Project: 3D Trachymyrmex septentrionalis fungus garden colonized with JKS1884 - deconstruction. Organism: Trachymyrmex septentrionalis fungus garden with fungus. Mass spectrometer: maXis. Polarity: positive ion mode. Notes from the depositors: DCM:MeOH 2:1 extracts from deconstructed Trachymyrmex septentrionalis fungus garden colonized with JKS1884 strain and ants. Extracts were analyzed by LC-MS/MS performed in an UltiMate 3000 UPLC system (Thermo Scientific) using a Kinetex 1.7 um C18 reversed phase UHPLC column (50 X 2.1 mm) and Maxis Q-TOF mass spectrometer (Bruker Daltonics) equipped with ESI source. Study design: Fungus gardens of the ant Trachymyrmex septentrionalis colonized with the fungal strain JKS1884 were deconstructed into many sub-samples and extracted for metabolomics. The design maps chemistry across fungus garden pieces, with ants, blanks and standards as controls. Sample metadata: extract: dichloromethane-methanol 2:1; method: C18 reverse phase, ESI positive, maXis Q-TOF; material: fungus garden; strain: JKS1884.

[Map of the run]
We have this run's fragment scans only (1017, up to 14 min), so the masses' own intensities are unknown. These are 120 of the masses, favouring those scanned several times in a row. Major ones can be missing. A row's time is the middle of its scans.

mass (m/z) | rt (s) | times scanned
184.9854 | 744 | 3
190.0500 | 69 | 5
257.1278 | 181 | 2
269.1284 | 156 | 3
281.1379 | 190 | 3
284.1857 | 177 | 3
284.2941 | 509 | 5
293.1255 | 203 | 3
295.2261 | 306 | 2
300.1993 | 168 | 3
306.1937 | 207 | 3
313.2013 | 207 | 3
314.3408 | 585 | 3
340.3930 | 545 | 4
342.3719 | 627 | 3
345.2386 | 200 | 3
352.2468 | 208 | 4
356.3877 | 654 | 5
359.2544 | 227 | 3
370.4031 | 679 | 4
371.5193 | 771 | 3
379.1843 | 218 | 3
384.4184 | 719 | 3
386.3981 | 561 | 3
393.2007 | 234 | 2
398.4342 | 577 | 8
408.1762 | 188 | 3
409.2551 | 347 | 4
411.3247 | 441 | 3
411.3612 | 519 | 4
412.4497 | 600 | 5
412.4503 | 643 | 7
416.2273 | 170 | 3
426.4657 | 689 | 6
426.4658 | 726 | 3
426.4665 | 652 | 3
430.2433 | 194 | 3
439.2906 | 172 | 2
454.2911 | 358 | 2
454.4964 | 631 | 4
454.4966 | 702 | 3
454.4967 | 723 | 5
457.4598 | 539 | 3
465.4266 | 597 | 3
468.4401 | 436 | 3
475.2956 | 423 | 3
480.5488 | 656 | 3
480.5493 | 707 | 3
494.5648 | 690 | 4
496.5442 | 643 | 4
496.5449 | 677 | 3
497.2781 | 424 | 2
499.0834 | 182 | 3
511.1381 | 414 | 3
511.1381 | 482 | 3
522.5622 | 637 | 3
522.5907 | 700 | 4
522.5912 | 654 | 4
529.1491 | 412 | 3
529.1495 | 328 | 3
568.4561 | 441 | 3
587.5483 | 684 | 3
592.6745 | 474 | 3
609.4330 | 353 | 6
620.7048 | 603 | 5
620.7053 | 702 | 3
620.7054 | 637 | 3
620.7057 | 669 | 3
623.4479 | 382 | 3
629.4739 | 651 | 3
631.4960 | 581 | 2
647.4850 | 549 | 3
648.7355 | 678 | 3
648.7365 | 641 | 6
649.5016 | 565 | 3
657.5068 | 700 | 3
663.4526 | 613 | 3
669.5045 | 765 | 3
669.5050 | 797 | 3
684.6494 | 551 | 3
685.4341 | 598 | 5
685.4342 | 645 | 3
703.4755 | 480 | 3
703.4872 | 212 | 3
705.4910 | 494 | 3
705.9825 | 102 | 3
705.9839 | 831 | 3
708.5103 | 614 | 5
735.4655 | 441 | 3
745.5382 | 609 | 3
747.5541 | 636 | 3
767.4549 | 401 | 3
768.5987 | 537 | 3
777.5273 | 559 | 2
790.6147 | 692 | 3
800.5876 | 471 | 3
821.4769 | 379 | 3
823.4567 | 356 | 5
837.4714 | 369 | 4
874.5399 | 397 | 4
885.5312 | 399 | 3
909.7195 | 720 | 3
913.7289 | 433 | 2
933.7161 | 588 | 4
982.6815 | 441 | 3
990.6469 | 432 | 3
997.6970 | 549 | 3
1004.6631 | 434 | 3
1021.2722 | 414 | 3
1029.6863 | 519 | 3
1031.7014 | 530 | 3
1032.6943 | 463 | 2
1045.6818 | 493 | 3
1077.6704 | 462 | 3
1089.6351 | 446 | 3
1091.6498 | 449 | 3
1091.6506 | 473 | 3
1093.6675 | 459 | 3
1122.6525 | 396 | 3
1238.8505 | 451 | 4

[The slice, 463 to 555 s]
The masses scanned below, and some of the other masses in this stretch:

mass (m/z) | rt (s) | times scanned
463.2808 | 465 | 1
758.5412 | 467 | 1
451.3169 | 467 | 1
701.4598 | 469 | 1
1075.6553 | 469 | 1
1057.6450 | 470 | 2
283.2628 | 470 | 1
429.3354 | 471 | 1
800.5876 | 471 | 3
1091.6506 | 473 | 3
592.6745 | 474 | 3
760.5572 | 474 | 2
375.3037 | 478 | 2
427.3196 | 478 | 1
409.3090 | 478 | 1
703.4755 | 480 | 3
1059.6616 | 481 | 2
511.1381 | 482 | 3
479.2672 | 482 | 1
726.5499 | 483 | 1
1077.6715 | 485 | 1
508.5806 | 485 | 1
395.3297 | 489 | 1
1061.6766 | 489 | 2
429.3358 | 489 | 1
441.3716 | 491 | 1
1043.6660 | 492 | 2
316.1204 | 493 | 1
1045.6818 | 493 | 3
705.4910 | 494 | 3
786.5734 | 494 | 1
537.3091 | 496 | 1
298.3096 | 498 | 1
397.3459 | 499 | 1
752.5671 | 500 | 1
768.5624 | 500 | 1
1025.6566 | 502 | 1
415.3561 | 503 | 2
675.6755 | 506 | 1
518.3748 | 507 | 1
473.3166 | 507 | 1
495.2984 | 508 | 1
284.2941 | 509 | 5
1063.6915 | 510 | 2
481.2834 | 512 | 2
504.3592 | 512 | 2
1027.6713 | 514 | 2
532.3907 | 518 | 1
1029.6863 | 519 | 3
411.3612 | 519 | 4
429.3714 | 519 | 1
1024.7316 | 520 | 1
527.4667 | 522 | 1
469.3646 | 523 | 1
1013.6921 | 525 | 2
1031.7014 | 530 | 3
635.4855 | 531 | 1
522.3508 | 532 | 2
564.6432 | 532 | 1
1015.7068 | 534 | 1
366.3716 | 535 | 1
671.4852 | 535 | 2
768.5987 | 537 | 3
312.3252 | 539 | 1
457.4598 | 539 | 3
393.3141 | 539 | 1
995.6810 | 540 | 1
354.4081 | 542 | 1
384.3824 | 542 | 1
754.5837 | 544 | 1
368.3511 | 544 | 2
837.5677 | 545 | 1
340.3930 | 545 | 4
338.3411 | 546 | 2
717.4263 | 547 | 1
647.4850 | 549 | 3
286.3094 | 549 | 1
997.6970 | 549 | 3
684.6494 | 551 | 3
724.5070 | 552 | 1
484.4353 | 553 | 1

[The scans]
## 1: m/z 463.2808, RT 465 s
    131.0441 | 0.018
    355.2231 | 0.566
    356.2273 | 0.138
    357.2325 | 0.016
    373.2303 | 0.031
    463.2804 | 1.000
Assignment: Tentative composition C28H40NaO4+. This scan alone may not settle the call. Estimated probability 0.78.
Fragment ions:
  m/z 355.2231 C21H32NaO3+
  m/z 463.2804 C28H40NaO4+ precursor
Chance of each structure for C28H40O4 [M+Na]+:
  22% Jiangxienone, CC(C)C(C)C=CC(C)C1CCC2C(=CC(=O)OC3(C)CCC=CC3=O)C(=O)CCC21C
  78% not listed

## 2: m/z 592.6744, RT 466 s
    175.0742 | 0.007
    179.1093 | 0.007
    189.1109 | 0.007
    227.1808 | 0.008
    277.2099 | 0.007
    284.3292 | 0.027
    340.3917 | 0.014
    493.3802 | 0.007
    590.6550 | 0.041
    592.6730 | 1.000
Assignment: The ion is C41H86N+. This scan alone may not settle the call.

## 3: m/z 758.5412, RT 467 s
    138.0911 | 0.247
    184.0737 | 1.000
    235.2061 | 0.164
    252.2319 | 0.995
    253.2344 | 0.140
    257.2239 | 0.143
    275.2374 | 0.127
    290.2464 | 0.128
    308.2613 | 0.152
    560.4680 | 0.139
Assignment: No confident match or formula.

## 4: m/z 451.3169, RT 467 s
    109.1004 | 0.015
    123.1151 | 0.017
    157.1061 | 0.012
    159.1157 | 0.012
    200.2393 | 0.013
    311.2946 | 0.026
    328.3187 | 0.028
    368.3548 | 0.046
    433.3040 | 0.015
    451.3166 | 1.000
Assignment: Tentative composition C28H44NaO3+. This ion alone may not settle the call.

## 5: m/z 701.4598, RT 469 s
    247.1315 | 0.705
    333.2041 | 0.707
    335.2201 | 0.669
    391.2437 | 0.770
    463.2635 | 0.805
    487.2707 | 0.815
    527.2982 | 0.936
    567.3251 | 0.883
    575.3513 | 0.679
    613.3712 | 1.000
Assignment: Ranked ion formulas (unconfirmed): C43H59F2N4O2+, score 0.15.

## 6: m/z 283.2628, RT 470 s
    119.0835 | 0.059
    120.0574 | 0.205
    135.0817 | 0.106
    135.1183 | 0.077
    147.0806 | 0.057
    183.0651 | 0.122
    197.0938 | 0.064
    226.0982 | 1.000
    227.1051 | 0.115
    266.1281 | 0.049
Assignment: Tentative composition C18H35O2+. This scan alone may not settle the call. Some main peaks are unassigned, so the spectrum may be mixed.

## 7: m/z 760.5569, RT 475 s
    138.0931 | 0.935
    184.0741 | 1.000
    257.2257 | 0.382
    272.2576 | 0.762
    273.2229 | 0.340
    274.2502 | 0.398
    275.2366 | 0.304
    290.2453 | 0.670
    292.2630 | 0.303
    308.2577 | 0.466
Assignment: Unassigned.

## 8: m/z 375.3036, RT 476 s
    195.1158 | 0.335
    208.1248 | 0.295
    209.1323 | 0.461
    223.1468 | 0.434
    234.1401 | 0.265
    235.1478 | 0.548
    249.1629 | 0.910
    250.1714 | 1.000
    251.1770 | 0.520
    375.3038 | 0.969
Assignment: Tentative composition C28H39+. This scan alone may not settle the call. Estimated probability 0.84.
Fragment ions:
  m/z 208.1248 C16H16+•
  m/z 209.1323 C16H17+
  m/z 234.1401 C18H18+•
  m/z 235.1478 C18H19+
  m/z 249.1629 C19H21+
  m/z 250.1714 C19H22+•
  m/z 375.3038 C28H39+ precursor

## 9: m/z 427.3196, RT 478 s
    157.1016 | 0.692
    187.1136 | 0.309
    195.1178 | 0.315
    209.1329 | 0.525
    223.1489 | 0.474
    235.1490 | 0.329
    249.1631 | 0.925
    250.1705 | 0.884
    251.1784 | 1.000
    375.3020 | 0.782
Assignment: The ion is C28H43O3+. This scan alone may not settle the call.

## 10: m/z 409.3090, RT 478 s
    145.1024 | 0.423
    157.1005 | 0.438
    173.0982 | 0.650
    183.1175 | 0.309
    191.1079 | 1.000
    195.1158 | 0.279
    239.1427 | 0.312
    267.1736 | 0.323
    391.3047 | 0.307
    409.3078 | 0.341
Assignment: Tentative composition C28H41O2+.

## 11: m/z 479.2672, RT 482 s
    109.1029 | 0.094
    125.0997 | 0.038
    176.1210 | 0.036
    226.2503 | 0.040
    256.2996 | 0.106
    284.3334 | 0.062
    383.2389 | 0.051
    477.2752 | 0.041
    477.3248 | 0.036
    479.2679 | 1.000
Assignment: Tentative composition C28H41NaO3P+. This ion alone may not settle the call.

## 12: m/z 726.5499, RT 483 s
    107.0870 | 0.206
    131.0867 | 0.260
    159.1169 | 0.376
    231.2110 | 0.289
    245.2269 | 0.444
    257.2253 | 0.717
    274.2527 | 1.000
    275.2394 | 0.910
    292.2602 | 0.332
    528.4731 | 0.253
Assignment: Ion C41H76NO9+, likely [M+H]+ of C41H75NO9; structure open.

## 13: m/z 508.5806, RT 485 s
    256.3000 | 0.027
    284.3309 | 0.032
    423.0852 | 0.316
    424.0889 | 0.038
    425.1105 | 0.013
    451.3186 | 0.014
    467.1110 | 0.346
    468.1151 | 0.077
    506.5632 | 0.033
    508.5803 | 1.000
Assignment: Ion C35H74N+, likely [M]+ of C35H74N; structure open.

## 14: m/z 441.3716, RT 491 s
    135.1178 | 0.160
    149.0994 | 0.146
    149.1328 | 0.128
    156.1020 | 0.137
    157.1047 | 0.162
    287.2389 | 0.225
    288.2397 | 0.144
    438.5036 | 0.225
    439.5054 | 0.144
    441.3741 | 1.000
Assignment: Tentative composition C30H49O2+.

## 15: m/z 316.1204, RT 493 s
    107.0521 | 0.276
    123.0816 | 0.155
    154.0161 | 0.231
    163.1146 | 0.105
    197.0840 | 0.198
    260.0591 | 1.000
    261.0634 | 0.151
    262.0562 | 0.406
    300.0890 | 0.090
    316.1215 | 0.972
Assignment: [M+H]+ of C17H18ClN3O; best candidate, uncertain: Bumetrizole, Cc1cc(-n2nc3ccc(Cl)cc3n2)c(O)c(C(C)(C)C)c1. Estimated probability 0.57. Likely class: Azoles. This scan alone may not settle the call.
Fragment ions:
  m/z 123.0816 C8H11O+
  m/z 154.0161 C6H5ClN3+
  m/z 197.0840 C10H14ClN2+
  m/z 260.0591 C13H11ClN3O+
  m/z 300.0890 C16H15ClN3O+
  m/z 316.1215 C17H19ClN3O+ precursor
Chance of each structure for C17H18ClN3O [M+H]+:
  57% Bumetrizole, Cc1cc(-n2nc3ccc(Cl)cc3n2)c(O)c(C(C)(C)C)c1
  43% not listed

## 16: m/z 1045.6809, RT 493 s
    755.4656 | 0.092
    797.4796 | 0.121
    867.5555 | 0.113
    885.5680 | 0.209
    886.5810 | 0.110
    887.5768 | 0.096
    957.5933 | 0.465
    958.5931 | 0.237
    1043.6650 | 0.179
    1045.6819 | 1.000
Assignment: No confident match or formula.

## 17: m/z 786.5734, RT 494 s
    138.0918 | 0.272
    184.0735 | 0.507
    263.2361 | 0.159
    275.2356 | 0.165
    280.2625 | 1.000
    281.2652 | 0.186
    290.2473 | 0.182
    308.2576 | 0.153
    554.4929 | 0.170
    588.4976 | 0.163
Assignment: Fragments with one fitting formula: 138.0918 C8H12NO+.

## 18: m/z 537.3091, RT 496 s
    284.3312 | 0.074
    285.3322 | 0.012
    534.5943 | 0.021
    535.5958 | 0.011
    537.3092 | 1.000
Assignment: Tentative composition C31H47NaO4P+. This ion alone may not settle the call.

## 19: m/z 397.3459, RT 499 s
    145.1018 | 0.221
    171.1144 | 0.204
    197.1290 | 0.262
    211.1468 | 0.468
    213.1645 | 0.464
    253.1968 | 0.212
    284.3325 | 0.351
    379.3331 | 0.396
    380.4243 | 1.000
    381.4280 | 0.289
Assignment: The ion is C28H45O+.

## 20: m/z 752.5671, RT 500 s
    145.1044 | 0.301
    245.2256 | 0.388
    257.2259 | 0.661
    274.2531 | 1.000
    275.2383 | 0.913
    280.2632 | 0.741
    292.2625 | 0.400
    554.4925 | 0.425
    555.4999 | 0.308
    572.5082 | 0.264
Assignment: Likely the lipid HexCer 37:4;O3 (C43H77NO9, [M+H]+). Estimated probability 0.78.
Fragment ions:
  m/z 245.2256 C18H29+
  m/z 257.2259 C19H29+
  m/z 274.2531 C19H32N+
  m/z 275.2383 C19H31O+
  m/z 280.2632 C18H34NO+
  m/z 292.2625 C19H34NO+
  m/z 554.4925 C37H64NO2+
  m/z 555.4999 C34H67O5+

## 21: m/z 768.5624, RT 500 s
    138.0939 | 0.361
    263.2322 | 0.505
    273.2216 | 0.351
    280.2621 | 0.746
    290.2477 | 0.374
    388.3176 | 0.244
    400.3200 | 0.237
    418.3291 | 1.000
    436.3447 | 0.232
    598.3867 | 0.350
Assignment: No confident match or formula.

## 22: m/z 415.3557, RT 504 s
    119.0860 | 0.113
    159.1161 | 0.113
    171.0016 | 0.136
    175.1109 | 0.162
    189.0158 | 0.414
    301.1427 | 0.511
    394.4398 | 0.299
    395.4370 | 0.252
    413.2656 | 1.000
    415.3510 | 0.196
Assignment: The ion is C28H47O2+. This scan alone may not settle the call. Some main peaks are unassigned, so the spectrum may be mixed.

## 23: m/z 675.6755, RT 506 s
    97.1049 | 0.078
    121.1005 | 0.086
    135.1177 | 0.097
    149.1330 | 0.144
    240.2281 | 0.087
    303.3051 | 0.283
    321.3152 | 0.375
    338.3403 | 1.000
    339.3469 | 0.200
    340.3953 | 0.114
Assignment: Tentative composition C44H87N2O2+. This ion alone may not settle the call.

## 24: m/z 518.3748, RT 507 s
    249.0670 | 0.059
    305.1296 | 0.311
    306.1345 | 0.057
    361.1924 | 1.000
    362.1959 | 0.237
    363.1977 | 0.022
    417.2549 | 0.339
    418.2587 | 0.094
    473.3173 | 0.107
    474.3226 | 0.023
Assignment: Mass differences fit C2H7N to 473.3173. Ranked ion formulas (unconfirmed): C31H53NO3P+, score 0.15.

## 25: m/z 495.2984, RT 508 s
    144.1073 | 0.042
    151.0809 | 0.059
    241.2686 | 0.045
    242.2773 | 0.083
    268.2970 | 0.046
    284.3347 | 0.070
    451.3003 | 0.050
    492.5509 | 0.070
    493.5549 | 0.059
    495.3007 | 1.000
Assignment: The ion is C29H45NaO3P+. This ion alone may not settle the call.

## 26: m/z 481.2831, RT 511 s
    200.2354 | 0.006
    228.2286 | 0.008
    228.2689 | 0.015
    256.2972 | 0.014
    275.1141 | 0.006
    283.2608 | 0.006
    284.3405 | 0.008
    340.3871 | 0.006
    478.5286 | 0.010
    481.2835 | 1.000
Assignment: The ion is C28H43NaO3P+. This ion alone may not settle the call.

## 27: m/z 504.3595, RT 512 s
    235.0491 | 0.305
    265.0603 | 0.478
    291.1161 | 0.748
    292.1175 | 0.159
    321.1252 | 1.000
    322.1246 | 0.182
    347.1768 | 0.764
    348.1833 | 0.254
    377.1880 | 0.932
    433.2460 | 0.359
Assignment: Tentative composition C30H51NO3P+. Some main peaks are unassigned, so the spectrum may be mixed.

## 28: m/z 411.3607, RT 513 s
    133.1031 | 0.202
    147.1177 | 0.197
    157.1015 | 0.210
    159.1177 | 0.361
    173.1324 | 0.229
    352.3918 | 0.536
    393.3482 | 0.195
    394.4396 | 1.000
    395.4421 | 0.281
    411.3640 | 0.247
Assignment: Tentative composition C29H47O+. This ion alone may not settle the call. Some main peaks are unassigned, so the spectrum may be mixed.

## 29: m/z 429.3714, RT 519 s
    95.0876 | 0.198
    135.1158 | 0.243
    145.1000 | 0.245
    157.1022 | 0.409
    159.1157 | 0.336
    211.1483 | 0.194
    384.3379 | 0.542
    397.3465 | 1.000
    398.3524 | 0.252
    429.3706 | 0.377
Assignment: Ion C29H49O2+, likely [M+H]+ of C29H48O2; structure open.

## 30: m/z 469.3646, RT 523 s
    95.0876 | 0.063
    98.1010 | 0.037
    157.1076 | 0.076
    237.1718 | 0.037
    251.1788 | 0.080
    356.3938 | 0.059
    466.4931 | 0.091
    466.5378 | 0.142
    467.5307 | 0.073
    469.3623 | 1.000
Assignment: Not annotated.

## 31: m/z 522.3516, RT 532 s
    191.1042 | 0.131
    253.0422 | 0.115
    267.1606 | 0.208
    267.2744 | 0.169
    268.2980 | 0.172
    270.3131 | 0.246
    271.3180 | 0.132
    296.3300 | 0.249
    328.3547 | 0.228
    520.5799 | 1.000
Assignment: Unknown.

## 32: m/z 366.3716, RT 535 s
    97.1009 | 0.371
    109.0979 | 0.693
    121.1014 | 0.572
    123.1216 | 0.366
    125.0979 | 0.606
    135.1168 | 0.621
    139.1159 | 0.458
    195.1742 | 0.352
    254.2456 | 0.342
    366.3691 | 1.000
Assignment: Fragments with one fitting formula: 135.1168 C10H15+, 121.1014 C9H13+, 97.1009 C7H13+.

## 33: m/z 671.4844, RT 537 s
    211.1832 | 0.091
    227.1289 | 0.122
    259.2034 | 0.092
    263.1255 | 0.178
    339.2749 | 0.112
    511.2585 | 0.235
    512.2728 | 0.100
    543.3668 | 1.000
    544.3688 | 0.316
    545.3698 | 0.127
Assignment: Not annotated.

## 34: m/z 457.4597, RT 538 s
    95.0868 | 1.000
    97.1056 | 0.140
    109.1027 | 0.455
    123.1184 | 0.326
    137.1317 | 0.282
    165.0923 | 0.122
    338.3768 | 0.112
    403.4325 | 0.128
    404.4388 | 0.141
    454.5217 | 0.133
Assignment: The ion is C29H61O3+. This scan alone may not settle the call.

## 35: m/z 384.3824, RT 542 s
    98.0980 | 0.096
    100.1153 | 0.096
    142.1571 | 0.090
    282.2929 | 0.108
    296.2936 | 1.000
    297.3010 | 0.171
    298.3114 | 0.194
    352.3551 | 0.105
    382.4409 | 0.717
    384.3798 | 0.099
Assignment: Tentative composition C24H50NO2+. Estimated probability 0.82.
Fragment ions:
  m/z 296.2936 C19H38NO+
  m/z 298.3114 C19H40NO+
  m/z 384.3798 C24H50NO2+ precursor
Chance of each structure for C24H49NO2 [M+H]+:
  8% methyl 11-(dodecylamino)undecanoate, CCCCCCCCCCCCNCCCCCCCCCCC(=O)OC
  92% not listed

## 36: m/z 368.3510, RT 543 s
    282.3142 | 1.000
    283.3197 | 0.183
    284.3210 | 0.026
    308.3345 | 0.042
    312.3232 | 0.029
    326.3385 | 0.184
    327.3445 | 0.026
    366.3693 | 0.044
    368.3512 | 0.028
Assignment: Tentative composition C23H46NO2+. This scan alone may not settle the call.

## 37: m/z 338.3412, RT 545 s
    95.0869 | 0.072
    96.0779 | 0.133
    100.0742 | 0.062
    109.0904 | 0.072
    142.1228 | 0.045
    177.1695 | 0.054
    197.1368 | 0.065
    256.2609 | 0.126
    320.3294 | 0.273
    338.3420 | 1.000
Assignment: The ion is C22H44NO+. This scan alone may not settle the call.

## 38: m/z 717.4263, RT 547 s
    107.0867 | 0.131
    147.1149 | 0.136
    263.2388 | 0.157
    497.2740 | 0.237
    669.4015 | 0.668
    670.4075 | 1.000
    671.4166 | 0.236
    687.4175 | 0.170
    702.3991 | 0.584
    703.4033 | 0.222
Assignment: Mass differences fit CH2O to 687.4175.

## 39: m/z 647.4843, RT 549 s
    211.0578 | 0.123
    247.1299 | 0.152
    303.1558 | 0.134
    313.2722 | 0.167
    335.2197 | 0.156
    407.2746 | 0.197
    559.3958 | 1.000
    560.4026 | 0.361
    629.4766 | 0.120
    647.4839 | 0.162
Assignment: Tentative composition C37H68NaO7+.
Fragment ions:
  m/z 211.0578 C8H12NaO5+
  m/z 247.1299 C13H20NaO3+
  m/z 303.1558 C16H24NaO4+
  m/z 335.2197 C18H32NaO4+
  m/z 559.3958 C32H56NaO6+
  m/z 560.4026 C32H57NaO6+•
  m/z 629.4766 C37H66NaO6+
  m/z 647.4839 C37H68NaO7+ precursor

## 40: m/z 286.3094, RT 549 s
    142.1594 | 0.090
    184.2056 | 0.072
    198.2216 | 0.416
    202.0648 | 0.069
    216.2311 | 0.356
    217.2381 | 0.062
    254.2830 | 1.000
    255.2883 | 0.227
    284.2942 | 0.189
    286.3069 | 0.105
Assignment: Tentative composition C18H40NO+. This scan alone may not settle the call.

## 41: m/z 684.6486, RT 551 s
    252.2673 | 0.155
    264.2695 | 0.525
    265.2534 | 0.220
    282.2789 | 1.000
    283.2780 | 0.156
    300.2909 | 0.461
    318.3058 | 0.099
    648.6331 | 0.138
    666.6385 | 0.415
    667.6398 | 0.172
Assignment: A weak lead: Cer 42:0;O4, C42H85NO5, [M+H]+. Estimated probability 0.53.
Fragment ions:
  m/z 264.2695 C18H34N+
  m/z 265.2534 C18H33O+
  m/z 282.2789 C18H36NO+
  m/z 300.2909 C18H38NO2+
  m/z 648.6331 C42H82NO3+
  m/z 666.6385 C42H84NO4+

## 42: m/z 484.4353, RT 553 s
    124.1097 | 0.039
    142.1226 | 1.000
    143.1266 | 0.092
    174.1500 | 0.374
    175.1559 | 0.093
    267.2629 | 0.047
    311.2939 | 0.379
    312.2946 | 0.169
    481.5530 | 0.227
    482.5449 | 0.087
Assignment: The ion is C29H58NO4+. This scan alone may not settle the call. Estimated probability 0.92.
Fragment ions:
  m/z 142.1226 C8H16NO+
  m/z 174.1500 C9H20NO2+
  m/z 311.2939 C20H39O2+

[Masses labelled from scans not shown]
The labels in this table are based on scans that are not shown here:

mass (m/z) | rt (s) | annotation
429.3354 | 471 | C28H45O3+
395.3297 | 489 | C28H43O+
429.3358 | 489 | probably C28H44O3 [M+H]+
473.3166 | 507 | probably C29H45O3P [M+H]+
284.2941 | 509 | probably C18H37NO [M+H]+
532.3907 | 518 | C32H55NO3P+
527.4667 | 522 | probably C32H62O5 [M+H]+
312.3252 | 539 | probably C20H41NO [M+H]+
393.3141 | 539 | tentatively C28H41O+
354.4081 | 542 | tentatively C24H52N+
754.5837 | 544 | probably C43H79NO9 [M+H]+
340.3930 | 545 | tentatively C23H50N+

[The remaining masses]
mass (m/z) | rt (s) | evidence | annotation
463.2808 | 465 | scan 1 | tentatively C28H40NaO4+
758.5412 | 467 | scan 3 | unlabelled
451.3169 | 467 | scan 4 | tentatively C28H44NaO3+
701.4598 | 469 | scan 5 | unlabelled
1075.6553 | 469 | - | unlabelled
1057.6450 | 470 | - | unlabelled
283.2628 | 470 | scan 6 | tentatively C18H35O2+ (the spectrum may be mixed)
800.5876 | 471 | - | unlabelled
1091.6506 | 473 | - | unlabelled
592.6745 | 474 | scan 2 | probably C41H86N+
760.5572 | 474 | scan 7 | unlabelled
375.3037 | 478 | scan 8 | tentatively C28H39+
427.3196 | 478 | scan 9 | probably C28H43O3+
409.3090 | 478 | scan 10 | tentatively C28H41O2+
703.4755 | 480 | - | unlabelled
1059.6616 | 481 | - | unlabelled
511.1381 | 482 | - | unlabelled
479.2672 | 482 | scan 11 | tentatively C28H41NaO3P+
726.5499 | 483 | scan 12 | probably C41H75NO9 [M+H]+
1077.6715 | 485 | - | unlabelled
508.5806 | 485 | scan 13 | probably C35H74N [M]+
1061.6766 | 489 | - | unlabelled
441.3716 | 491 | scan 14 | tentatively C30H49O2+
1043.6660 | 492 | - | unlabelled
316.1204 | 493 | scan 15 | tentatively Bumetrizole, C17H18ClN3O [M+H]+, usually a lab contaminant
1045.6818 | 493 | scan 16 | unlabelled
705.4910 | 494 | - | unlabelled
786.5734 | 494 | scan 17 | unlabelled
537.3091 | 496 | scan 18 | tentatively C31H47NaO4P+
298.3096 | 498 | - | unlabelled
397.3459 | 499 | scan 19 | probably C28H45O+
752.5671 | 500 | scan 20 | likely HexCer 37:4;O3, C43H77NO9 [M+H]+
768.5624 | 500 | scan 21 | unlabelled
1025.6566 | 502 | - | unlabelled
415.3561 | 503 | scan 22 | probably C28H47O2+ (the spectrum may be mixed)
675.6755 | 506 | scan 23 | tentatively C44H87N2O2+
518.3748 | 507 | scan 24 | unlabelled
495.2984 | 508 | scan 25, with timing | probably [M+Na]+ of the molecule that gives 473.3166 (C29H45O3P)
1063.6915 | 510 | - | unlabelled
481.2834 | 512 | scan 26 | probably C28H43NaO3P+
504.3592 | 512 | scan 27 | tentatively C30H51NO3P+ (the spectrum may be mixed)
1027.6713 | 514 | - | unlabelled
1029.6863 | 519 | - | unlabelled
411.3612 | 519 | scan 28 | tentatively C29H47O+ (the spectrum may be mixed)
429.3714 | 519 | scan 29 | probably C29H48O2 [M+H]+
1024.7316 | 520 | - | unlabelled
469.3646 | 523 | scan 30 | unlabelled
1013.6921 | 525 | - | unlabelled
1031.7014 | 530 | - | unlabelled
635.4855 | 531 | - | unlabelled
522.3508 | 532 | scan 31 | unlabelled
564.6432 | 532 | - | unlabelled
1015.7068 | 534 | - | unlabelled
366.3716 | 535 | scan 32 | unlabelled
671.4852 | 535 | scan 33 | unlabelled
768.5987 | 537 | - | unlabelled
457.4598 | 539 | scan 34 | probably C29H61O3+
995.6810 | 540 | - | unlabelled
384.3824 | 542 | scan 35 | tentatively C24H50NO2+
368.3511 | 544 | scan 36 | tentatively C23H46NO2+
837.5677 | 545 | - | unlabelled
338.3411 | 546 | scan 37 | probably C22H44NO+
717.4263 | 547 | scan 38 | unlabelled
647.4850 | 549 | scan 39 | tentatively C37H68NaO7+
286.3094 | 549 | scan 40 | tentatively C18H40NO+
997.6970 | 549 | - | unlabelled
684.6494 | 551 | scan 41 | tentatively Cer 42:0;O4, C42H85NO5 [M+H]+
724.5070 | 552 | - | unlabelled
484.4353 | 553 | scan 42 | probably C29H58NO4+

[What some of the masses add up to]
- At 507 s, 2 masses probably come from one molecule, C29H45O3P: 473.3166 [M+H]+ and 495.2984 [M+Na]+.